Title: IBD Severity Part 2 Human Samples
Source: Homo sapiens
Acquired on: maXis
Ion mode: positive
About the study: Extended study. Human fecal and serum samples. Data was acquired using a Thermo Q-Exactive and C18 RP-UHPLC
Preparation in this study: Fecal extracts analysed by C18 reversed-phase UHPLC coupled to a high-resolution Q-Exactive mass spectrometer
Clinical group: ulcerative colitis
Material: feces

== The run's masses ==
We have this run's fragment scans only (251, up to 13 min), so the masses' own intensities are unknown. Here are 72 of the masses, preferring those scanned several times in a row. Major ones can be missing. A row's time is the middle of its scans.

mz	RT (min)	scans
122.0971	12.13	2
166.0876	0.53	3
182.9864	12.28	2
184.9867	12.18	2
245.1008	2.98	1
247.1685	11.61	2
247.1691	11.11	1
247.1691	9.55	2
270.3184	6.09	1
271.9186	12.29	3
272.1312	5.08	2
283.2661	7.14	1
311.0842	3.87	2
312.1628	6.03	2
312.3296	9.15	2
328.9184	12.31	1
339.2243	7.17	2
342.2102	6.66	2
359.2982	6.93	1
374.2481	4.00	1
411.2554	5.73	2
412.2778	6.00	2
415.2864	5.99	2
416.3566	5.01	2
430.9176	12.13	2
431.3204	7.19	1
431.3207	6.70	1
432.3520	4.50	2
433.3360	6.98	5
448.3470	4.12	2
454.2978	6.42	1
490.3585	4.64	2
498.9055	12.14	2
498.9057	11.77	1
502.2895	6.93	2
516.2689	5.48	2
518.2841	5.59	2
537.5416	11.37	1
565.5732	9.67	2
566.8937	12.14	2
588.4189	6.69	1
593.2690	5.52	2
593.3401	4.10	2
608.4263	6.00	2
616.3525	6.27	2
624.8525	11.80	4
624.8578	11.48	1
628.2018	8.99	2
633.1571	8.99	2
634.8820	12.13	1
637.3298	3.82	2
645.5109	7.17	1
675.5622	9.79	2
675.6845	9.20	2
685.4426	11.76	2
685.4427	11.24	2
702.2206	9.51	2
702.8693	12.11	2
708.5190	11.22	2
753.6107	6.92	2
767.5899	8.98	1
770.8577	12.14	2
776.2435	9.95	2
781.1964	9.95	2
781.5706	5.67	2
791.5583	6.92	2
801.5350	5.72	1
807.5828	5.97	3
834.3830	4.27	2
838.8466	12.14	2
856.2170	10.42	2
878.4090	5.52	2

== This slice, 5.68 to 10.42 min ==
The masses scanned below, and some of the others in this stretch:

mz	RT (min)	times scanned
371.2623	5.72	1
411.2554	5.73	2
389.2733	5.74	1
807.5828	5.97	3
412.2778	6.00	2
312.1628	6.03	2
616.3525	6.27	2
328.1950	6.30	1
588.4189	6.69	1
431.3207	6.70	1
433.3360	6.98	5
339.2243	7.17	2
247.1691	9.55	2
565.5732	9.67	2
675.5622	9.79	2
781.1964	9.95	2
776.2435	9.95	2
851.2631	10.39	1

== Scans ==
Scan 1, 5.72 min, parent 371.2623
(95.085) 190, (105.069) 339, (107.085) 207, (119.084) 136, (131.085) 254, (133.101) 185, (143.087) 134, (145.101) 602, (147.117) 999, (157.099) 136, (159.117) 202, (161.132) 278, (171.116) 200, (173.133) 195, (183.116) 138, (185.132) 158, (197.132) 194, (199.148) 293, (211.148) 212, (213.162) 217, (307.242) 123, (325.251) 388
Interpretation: Tentative composition C24H35O3+. This ion alone may not settle the call.

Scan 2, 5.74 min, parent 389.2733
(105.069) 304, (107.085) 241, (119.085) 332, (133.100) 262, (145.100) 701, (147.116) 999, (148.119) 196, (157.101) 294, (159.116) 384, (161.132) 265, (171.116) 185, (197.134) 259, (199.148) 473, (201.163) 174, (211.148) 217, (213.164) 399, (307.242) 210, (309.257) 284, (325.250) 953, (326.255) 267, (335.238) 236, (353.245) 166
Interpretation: Fragment formulas: 325.250 C23H33O+, 147.116 C11H15+. [M+H]+ of C24H36O4; best candidate, uncertain: 3,12-Diketocholanic acid, CC(CCC(=O)O)C1CCC2C3CCC4CC(=O)CCC4(C)C3CC(=O)C12C. Likely class: Steroids and steroid derivatives.
Possible structures for C24H36O4 [M+H]+ (probability): 3,12-Diketocholanic acid, CC(CCC(=O)O)C1CCC2C3CCC4CC(=O)CCC4(C)C3CC(=O)C12C: 67% | 7,12-Dioxo-5beta-cholan-24-oic acid, CC(CCC(=O)O)C1CCC2C3C(=O)CC4CCCCC4(C)C3CC(=O)C12C: 3% | something else: 30%

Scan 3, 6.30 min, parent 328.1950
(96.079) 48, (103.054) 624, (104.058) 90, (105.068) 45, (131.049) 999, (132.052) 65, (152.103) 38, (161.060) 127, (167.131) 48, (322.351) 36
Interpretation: Tentative composition C20H26NO3+. A better scan would help confirm this.

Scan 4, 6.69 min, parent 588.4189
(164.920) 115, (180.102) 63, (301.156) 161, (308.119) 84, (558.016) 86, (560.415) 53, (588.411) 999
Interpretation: Ion C30H55N5NaO5+, likely [M+Na]+ of C30H55N5O5; structure open. This ion alone may not settle the call.

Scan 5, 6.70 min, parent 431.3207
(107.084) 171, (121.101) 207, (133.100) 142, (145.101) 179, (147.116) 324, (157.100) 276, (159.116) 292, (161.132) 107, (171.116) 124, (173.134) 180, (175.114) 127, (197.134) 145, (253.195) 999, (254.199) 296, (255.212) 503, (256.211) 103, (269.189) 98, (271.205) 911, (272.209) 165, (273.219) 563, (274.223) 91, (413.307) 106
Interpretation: Peaks explained: 273.219 C19H29O+, 271.205 C19H27O+, 255.212 C19H27+, 253.195 C19H25+, 159.116 C12H15+, 147.116 C11H15+. Ion C27H43O4+, likely [M+H]+ of C27H42O4; structure open. Likely class: Steroids and steroid derivatives.
Possible structures for C27H42O4 [M+H]+ (probability): Isonarthogenin, CC1C2C(CC3C4CC=C5CC(O)CCC5(C)C4CCC32C)OC12CCC(CO)CO2: 5% | CC1C2C(CC3C4CCC5CC(O)CCC5(C)C4C=CC32C)OC12CCC(C)(O)CO2: 5% | CC(C=O)CCC1(O)OC2CC3C4CC=C5CC(O)CCC5(C)C4CCC3(C)C2C1C: 4% | Nuatigenin, CC1C2C(CC3C4CC=C5CC(O)CCC5(C)C4CCC32C)OC12CCC(C)(CO)O2: 3% | CC(CCC1OC2CC3C4CC=C5CC(O)CCC5(C)C4CCC3(C)C2C1C)C(=O)O: 3% | something else: 80%

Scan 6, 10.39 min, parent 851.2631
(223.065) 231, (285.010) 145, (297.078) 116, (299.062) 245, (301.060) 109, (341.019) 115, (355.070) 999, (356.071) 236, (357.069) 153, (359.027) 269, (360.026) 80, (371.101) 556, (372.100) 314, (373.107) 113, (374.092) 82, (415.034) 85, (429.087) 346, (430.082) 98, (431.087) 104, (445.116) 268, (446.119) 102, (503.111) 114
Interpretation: Reads as siloxane background ion.

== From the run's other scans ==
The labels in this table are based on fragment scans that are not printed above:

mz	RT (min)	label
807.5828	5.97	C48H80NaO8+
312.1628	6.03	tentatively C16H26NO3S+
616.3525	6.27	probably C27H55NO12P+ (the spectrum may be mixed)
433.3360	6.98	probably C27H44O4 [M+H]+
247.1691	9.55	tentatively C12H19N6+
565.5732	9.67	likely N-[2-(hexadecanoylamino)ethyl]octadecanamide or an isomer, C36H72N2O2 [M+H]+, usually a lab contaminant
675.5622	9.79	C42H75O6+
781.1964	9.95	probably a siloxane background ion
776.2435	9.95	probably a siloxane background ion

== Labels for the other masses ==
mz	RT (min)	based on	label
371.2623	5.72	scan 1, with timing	probably [M+H-H2O]+ of the molecule that gives 389.2733 (tentatively 3,12-Diketocholanic acid)
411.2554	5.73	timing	probably [M+Na]+ of the molecule that gives 389.2733 (tentatively 3,12-Diketocholanic acid)
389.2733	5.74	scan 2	tentatively 3,12-Diketocholanic acid, C24H36O4 [M+H]+
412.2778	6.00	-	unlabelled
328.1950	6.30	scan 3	tentatively C20H26NO3+
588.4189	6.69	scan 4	probably C30H55N5O5 [M+Na]+
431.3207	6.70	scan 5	probably C27H42O4 [M+H]+
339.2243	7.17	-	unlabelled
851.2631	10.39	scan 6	probably a siloxane background ion

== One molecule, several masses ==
- At 5.74 min, 3 masses probably come from one molecule, tentatively 3,12-Diketocholanic acid (C24H36O4): 389.2733 [M+H]+, 411.2554 [M+Na]+ and 371.2623 [M+H-H2O]+.